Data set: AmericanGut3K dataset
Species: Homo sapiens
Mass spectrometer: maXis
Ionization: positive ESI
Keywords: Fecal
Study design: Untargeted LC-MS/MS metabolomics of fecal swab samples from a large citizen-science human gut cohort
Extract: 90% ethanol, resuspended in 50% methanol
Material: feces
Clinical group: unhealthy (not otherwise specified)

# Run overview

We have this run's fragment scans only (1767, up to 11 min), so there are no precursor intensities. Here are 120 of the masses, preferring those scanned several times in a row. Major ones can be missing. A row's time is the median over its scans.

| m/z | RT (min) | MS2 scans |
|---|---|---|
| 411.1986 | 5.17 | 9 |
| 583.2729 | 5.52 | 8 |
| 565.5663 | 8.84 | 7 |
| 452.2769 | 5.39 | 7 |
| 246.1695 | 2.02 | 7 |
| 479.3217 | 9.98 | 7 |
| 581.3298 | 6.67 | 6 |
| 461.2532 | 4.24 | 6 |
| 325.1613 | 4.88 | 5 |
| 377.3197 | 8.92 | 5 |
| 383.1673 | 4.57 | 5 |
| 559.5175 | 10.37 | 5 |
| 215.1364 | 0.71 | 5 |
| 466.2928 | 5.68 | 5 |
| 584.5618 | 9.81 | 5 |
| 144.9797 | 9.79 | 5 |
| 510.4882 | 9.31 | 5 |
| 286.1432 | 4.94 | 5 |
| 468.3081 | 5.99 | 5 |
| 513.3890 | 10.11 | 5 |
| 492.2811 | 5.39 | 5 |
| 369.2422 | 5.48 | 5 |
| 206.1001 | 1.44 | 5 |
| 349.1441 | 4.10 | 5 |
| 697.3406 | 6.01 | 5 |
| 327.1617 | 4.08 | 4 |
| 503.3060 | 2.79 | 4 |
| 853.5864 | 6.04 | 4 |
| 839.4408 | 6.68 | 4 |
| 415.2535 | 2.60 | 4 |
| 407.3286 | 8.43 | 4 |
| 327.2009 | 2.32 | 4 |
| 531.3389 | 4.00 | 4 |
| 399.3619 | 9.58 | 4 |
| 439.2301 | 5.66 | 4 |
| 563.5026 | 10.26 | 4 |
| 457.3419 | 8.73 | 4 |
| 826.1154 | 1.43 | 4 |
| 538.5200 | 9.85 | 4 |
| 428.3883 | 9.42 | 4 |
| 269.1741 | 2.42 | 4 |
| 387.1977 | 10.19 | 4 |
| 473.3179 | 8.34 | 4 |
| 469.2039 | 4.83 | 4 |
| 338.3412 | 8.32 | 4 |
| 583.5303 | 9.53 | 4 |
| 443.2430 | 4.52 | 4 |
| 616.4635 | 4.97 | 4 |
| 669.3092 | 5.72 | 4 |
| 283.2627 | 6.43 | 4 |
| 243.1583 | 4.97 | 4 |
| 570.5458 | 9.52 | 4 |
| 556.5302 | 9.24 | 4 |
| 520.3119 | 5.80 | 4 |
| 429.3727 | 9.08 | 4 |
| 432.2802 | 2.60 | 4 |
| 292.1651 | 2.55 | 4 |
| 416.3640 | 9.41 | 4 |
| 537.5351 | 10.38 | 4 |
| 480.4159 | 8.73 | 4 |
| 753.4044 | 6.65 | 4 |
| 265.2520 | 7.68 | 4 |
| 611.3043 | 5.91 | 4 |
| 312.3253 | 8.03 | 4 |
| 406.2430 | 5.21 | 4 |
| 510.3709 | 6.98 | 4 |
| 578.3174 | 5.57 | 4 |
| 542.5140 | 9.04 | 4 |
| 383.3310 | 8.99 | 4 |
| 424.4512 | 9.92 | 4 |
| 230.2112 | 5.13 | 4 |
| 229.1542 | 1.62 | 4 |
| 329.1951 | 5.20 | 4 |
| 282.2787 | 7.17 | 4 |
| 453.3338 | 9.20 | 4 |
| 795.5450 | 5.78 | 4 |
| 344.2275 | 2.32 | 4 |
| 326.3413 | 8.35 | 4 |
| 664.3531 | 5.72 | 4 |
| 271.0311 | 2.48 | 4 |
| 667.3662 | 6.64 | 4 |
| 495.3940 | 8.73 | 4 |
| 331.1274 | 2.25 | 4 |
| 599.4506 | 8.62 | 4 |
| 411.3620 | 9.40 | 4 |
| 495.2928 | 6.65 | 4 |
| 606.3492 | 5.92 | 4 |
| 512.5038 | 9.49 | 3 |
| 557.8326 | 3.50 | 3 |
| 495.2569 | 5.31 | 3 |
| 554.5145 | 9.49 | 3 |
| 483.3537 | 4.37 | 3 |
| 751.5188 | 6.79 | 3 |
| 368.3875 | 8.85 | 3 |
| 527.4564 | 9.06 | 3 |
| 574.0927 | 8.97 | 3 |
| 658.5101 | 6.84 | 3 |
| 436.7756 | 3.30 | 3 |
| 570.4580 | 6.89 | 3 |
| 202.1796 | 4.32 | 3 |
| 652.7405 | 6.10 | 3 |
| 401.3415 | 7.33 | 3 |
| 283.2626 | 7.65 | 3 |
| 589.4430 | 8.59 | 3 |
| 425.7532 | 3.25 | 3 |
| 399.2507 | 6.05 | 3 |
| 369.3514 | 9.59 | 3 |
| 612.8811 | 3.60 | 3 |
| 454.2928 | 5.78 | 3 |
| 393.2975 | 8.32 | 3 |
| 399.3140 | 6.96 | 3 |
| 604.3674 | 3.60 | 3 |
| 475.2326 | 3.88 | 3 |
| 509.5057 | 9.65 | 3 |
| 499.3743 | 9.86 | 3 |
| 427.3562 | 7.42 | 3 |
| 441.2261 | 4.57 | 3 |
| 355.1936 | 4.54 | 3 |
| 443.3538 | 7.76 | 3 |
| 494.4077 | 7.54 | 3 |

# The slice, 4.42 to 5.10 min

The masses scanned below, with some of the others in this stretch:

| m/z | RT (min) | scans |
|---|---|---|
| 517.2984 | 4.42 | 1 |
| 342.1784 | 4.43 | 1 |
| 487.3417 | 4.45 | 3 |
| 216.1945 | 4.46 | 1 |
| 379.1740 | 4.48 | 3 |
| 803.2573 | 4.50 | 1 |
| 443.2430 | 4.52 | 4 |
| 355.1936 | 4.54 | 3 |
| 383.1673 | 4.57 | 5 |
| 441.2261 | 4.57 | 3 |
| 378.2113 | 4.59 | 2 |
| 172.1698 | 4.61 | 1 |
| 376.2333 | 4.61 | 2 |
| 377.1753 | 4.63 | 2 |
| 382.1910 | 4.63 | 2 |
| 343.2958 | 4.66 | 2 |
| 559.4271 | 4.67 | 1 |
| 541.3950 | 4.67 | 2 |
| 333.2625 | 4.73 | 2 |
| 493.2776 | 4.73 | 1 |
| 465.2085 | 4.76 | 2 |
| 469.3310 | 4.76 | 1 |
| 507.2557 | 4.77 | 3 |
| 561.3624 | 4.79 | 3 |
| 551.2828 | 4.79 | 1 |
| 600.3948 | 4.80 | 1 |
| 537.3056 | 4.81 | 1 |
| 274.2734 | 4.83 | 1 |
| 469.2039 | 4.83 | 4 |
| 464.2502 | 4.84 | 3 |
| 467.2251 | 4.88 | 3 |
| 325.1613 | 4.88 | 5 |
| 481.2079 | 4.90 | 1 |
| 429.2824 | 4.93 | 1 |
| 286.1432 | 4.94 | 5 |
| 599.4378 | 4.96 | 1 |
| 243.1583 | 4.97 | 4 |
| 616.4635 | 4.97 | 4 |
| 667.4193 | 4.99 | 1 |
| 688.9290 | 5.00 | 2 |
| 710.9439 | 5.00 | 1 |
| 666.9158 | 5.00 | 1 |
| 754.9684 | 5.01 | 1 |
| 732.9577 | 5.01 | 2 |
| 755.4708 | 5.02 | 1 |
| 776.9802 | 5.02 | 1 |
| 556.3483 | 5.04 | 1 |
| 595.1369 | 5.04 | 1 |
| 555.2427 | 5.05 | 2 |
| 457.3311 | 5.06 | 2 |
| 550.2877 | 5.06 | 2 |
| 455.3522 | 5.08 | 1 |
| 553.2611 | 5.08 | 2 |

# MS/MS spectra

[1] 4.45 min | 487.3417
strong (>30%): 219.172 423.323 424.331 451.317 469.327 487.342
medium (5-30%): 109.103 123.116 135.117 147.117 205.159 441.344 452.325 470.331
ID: C30H47O5+; most likely C30H46O5 as [M+H]+. No structure assigned.
Peak formulas, by exact mass: 123.116: C9H15+; 135.117: C10H15+; 147.117: C11H15+; 205.159: C14H21O+; 219.172: C15H23O+; 423.323: C29H43O2+ loss of CH2O2 + H2O; 424.331: C29H44O2+•; 451.317: C30H43O3+ loss of 2 H2O; 452.325: C30H44O3+•; 469.327: C30H45O4+ loss of H2O; 487.342: C30H47O5+ (precursor)

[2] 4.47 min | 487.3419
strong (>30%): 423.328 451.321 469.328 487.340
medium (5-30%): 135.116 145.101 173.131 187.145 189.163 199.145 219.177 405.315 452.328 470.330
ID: C30H47O5+; most likely C30H46O5 as [M+H]+. No structure assigned. Likely class: Prenol lipids.
Chance of each structure for C30H46O5 [M+H]+: 2-Oxopomolic acid, CC1CCC2(C(=O)O)CCC3(C)C(=CCC4C5(C)CC(=O)C(O)C(C)(C)C5CCC43C)C2C1(C)O: 0.07; Quillaic acid, CC1(C)CCC2(C(=O)O)C(O)CC3(C)C(=CCC4C5(C)CCC(O)C(C)(C=O)C5CCC43C)C2C1: 0.03; none of these: 0.90
Peak formulas, by exact mass: 135.116: C10H15+; 145.101: C11H13+; 173.131: C13H17+; 189.163: C14H21+; 405.315: C29H41O+; 451.321: C30H43O3+ loss of 2 H2O; 452.328: C30H44O3+•; 469.328: C30H45O4+ loss of H2O; 487.340: C30H47O5+ (precursor)

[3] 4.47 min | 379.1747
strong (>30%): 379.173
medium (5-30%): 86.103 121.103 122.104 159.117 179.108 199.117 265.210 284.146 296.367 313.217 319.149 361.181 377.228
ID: Tentative composition C18H28NaO7+. This scan alone may not settle the call.

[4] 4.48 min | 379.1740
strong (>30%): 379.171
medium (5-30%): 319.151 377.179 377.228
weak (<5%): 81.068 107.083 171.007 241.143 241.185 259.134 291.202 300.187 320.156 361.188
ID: Tentative composition C18H28NaO7+. This scan alone may not settle the call.

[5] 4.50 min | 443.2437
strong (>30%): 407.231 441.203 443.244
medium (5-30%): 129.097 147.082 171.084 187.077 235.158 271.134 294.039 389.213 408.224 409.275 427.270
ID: Tentative composition C26H35O6+. This scan alone may not settle the call. Much of the strong signal is not assigned to this ion.

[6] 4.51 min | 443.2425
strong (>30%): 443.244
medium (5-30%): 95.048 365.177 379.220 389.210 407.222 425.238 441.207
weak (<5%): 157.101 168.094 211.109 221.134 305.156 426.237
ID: Losses from the precursor: 2 H2O to 407.222, 3 H2O to 389.210. Low-mass fragments fit 157.101 C12H13+. No formula scored well. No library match.

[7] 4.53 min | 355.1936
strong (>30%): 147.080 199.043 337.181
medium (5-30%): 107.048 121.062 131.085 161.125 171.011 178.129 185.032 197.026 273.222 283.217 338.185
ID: Losses from the precursor: H2O to 337.181. Low-mass fragments fit 131.085 C10H11+. Formula candidates: C14H28N4NaO5+, score 0.14. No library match.

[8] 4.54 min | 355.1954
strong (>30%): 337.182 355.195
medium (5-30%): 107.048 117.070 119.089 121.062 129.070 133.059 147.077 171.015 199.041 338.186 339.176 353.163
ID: Low-mass fragments fit 129.070 C10H9+, 117.070 C9H9+. Formula candidates: C14H28N4NaO5+, score 0.08. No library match.

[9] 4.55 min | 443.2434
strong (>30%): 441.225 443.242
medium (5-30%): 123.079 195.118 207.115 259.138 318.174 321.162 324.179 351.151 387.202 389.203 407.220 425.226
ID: Tentative composition C26H35O6+. This scan alone may not settle the call.

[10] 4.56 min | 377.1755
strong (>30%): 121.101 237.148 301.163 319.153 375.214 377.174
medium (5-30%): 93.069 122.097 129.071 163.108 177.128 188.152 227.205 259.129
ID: Low-mass fragments fit 121.101 C9H13+, 93.069 C7H9+. No formula scored well. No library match.

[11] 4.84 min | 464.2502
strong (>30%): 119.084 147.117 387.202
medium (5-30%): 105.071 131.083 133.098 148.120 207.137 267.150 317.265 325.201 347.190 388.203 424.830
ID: Tentative composition C21H38NO10+.
Peak formulas, by exact mass: 119.084: C9H11+; 147.117: C11H15+; 207.137: C13H19O2+; 317.265: C18H37O4+ loss of C3HNO6; 325.201: C18H29O5+ loss of C3H9NO5; 387.202: C19H31O8+ loss of C2H7NO2

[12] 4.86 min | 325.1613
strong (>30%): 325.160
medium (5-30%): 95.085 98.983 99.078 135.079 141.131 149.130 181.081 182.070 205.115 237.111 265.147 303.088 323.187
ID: Tentative composition C15H26NaO6+. This scan alone may not settle the call.

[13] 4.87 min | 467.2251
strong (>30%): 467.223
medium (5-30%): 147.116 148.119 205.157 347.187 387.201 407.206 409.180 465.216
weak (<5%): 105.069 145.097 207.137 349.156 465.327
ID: Tentative composition C22H36NaO9+. This scan alone may not settle the call.
Peak formulas, by exact mass: 105.069: C8H9+; 147.116: C11H15+; 205.157: C14H21O+; 207.137: C13H19O2+; 387.201: C19H31O8+ loss of C3H5NaO; 407.206: C22H31O7+; 409.180: C19H30NaO8+ loss of C3H6O

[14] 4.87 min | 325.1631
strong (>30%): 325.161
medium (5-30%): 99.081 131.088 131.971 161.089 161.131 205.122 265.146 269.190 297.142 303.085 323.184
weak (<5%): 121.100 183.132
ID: Tentative composition C15H26NaO6+. This scan alone may not settle the call.

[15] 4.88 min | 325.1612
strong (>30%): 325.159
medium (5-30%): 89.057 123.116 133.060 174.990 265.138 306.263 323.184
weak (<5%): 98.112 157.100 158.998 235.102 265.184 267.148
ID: Tentative composition C15H26NaO6+.

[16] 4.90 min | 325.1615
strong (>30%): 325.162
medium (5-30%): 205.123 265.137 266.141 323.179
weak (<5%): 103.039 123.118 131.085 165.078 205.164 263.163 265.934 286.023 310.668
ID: Tentative composition C15H26NaO6+. This scan alone may not settle the call.

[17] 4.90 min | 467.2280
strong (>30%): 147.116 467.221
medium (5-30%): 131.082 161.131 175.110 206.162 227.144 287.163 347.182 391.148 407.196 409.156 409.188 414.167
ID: Tentative composition C22H36NaO9+. This scan alone may not settle the call.

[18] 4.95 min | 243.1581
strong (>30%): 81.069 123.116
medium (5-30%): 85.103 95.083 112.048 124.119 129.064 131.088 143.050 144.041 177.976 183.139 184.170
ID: C13H23O4+; most likely C13H22O4 as [M+H]+. No structure assigned. This scan alone may not settle the call.
Peak formulas, by exact mass: 81.069: C6H9+ loss of C7H14O4; 123.116: C9H15+ loss of C4H8O4

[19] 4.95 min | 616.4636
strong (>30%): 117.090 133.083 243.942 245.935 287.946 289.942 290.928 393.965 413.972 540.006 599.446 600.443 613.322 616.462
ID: Tentative composition C30H66NO11+. This scan alone may not settle the call. Much of the strong signal is not assigned to this ion.

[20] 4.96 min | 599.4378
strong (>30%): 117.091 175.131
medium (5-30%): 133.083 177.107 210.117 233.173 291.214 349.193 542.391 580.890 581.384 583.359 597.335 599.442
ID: Tentatively PPG (10), CC(O)COC(C)COC(C)COC(C)COC(C)COC(C)COC(C)COC(C)COC(C)COC(C)CO (C30H62O11, [M+H]+). Likely class: Organooxygen compounds.
Chance of each structure for C30H62O11 [M+H]+: PPG (10), CC(O)COC(C)COC(C)COC(C)COC(C)COC(C)COC(C)COC(C)COC(C)COC(C)CO: 0.52; CC(O)COC(C)COC(C)COC(C)COC(C)COCC(C)OCC(C)OCC(C)OCC(C)OCC(C)O: 0.18; none of these: 0.30
Peak formulas, by exact mass: 117.091: C6H13O2+; 175.131: C9H19O3+; 233.173: C12H25O4+; 291.214: C15H31O5+

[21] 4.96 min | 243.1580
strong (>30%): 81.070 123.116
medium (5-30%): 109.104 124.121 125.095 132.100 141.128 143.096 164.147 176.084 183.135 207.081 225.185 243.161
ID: C13H23O4+; most likely C13H22O4 as [M+H]+. No structure assigned. This scan alone may not settle the call.
Peak formulas, by exact mass: 81.070: C6H9+ loss of C7H14O4; 123.116: C9H15+ loss of C4H8O4; 125.095: C8H13O+ loss of C5H10O3; 141.128: C9H17O+ loss of C4H6O3

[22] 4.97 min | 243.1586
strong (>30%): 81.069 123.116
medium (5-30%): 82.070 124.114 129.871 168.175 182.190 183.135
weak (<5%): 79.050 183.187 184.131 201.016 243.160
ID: C13H23O4+; most likely C13H22O4 as [M+H]+. No structure assigned. This scan alone may not settle the call.
Peak formulas, by exact mass: 81.069: C6H9+ loss of C7H14O4; 123.116: C9H15+ loss of C4H8O4; 243.160: C13H23O4+ (precursor)

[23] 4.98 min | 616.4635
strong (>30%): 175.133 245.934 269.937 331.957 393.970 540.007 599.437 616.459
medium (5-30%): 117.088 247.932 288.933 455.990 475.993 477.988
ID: Comes out with scan 20, and the two masses fit one molecule, C30H62O11, as [M+H]+ there and [M+NH4]+ here. So this ion is probably C30H66NO11+.

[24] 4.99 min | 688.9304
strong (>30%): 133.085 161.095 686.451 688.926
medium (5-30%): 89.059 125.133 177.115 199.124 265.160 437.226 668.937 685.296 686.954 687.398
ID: Low-mass fragments fit 125.133 C9H17+, 89.059 C4H9O2+. No formula scored well. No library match.

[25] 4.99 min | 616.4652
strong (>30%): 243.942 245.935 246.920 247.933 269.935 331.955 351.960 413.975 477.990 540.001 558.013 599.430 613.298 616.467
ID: Elutes with scan 20, and the two masses fit one molecule, C30H62O11, as [M+H]+ there and [M+NH4]+ here. Without that clue: No formula scored well. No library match.

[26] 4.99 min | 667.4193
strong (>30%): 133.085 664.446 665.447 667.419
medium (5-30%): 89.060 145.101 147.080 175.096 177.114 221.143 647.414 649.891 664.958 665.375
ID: Losses from the precursor: HF to 647.414. Low-mass fragments fit 145.101 C11H13+, 89.060 C4H9O2+. No formula scored well. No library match.

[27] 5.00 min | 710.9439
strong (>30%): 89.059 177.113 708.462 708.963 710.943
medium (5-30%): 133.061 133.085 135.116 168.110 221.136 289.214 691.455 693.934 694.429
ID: Low-mass fragments fit 135.116 C10H15+, 89.059 C4H9O2+. No formula scored well. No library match.

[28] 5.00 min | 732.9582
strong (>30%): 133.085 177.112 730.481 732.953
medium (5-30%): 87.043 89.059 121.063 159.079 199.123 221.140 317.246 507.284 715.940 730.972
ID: Low-mass fragments fit 89.059 C4H9O2+, 87.043 C4H7O2+. No formula scored well. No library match.

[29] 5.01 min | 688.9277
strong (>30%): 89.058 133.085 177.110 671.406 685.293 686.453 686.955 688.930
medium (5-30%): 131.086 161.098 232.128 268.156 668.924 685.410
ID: Low-mass fragments fit 131.086 C10H11+, 89.058 C4H9O2+. No formula scored well. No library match.

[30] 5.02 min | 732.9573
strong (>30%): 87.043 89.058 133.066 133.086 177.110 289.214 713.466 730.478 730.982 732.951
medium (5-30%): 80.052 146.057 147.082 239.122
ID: Low-mass fragments fit 133.086 C6H13O3+, 89.058 C4H9O2+, 87.043 C4H7O2+. No formula scored well. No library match.

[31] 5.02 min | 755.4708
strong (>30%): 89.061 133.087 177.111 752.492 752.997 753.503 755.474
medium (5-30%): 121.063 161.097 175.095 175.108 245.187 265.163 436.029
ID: No formula scored well. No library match.

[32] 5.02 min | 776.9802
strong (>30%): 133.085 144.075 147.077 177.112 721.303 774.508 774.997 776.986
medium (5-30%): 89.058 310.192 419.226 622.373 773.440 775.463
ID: Low-mass fragments fit 144.075 C5H10N3O2+. No formula scored well. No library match.

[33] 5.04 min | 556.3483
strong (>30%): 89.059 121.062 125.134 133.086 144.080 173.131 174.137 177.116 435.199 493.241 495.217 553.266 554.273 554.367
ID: Low-mass fragments fit 173.131 C13H17+, 144.080 C10H10N+, 133.086 C6H13O3+, 89.059 C4H9O2+. No formula scored well. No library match.

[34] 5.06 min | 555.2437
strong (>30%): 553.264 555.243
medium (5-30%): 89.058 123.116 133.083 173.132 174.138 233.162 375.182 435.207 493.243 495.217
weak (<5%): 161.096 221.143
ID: Tentative composition C25H40NaO12+. This scan alone may not settle the call.

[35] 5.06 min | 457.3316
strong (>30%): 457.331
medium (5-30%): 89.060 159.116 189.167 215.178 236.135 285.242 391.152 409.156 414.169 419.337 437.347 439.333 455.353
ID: Tentative composition C29H45O4+. This scan alone may not settle the call.

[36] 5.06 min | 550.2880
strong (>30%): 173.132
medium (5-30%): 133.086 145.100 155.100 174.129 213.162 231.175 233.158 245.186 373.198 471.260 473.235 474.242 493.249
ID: Tentative composition C25H44NO12+. This scan alone may not settle the call.
Peak formulas, by exact mass: 133.086: C6H13O3+; 145.100: C11H13+; 173.132: C13H17+; 213.162: C16H21+; 373.198: C22H29O5+; 473.235: C23H37O10+ loss of C2H7NO2; 474.242: C23H38O10+•; 493.249: C22H39NO11+•

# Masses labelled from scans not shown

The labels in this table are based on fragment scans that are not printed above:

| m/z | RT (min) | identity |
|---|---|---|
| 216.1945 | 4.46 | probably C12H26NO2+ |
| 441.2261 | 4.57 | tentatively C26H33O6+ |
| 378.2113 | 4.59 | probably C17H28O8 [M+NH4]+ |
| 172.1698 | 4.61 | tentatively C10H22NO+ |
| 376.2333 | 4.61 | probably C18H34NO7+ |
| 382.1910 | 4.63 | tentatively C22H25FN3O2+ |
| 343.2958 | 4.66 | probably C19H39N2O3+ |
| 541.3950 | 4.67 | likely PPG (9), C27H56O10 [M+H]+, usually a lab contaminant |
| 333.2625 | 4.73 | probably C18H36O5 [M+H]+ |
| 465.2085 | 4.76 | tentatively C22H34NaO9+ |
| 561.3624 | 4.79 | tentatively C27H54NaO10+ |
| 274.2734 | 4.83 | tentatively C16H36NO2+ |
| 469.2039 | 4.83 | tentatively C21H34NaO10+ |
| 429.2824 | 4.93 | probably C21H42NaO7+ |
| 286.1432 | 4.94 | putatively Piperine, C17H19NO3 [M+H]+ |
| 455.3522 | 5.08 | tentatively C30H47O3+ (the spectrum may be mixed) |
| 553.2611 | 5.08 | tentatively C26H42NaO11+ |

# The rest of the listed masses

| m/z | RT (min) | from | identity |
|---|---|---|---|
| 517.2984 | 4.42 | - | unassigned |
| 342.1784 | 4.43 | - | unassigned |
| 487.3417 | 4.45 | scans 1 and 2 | probably C30H46O5 [M+H]+ |
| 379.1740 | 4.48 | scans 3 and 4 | tentatively C18H28NaO7+ |
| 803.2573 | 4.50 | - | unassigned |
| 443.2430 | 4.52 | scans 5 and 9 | tentatively C26H35O6+ (the spectrum may be mixed) |
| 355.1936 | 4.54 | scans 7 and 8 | unassigned |
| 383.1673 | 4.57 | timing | probably [M+Na]+ of the molecule that gives 378.2113 (C17H28O8) |
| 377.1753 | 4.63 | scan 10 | unassigned |
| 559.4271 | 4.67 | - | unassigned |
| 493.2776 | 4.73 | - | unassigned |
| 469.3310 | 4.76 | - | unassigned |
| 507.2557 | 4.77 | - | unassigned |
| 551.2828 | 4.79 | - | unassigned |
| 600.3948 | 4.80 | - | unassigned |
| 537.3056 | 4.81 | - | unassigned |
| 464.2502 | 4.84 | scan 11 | tentatively C21H38NO10+ |
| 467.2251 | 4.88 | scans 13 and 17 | tentatively C22H36NaO9+ |
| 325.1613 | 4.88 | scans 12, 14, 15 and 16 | tentatively C15H26NaO6+ |
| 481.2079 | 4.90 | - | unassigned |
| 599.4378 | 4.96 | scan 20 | tentatively PPG (10), C30H62O11 [M+H]+, usually a lab contaminant |
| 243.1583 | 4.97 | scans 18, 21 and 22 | probably C13H22O4 [M+H]+ |
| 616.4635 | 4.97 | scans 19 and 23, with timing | probably [M+NH4]+ of the molecule that gives 599.4378 (tentatively PPG (10)), usually a lab contaminant |
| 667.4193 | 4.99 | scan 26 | unassigned |
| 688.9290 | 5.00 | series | probably an ethoxylated polymer, one of a series 44.026 Da apart in neutral mass |
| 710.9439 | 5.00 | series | probably an ethoxylated polymer, one of a series 44.026 Da apart in neutral mass |
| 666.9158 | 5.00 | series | probably an ethoxylated polymer, one of a series 44.026 Da apart in neutral mass |
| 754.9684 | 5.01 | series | probably an ethoxylated polymer, one of a series 44.026 Da apart in neutral mass |
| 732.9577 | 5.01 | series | probably an ethoxylated polymer, one of a series 44.026 Da apart in neutral mass |
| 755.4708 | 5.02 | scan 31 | unassigned |
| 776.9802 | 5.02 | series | probably an ethoxylated polymer, one of a series 44.026 Da apart in neutral mass |
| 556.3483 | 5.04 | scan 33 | unassigned |
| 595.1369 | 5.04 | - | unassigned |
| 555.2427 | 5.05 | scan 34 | tentatively C25H40NaO12+ |
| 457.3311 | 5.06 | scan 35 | tentatively C29H45O4+ |
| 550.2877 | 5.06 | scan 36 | tentatively C25H44NO12+ |

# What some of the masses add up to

- At 4.59 min, 2 masses probably come from one molecule, C17H28O8: 378.2113 [M+NH4]+ and 383.1673 [M+Na]+.
- At 4.96 min, 2 masses probably come from one molecule, tentatively PPG (10) (C30H62O11), usually a lab contaminant: 599.4378 [M+H]+ and 616.4635 [M+NH4]+.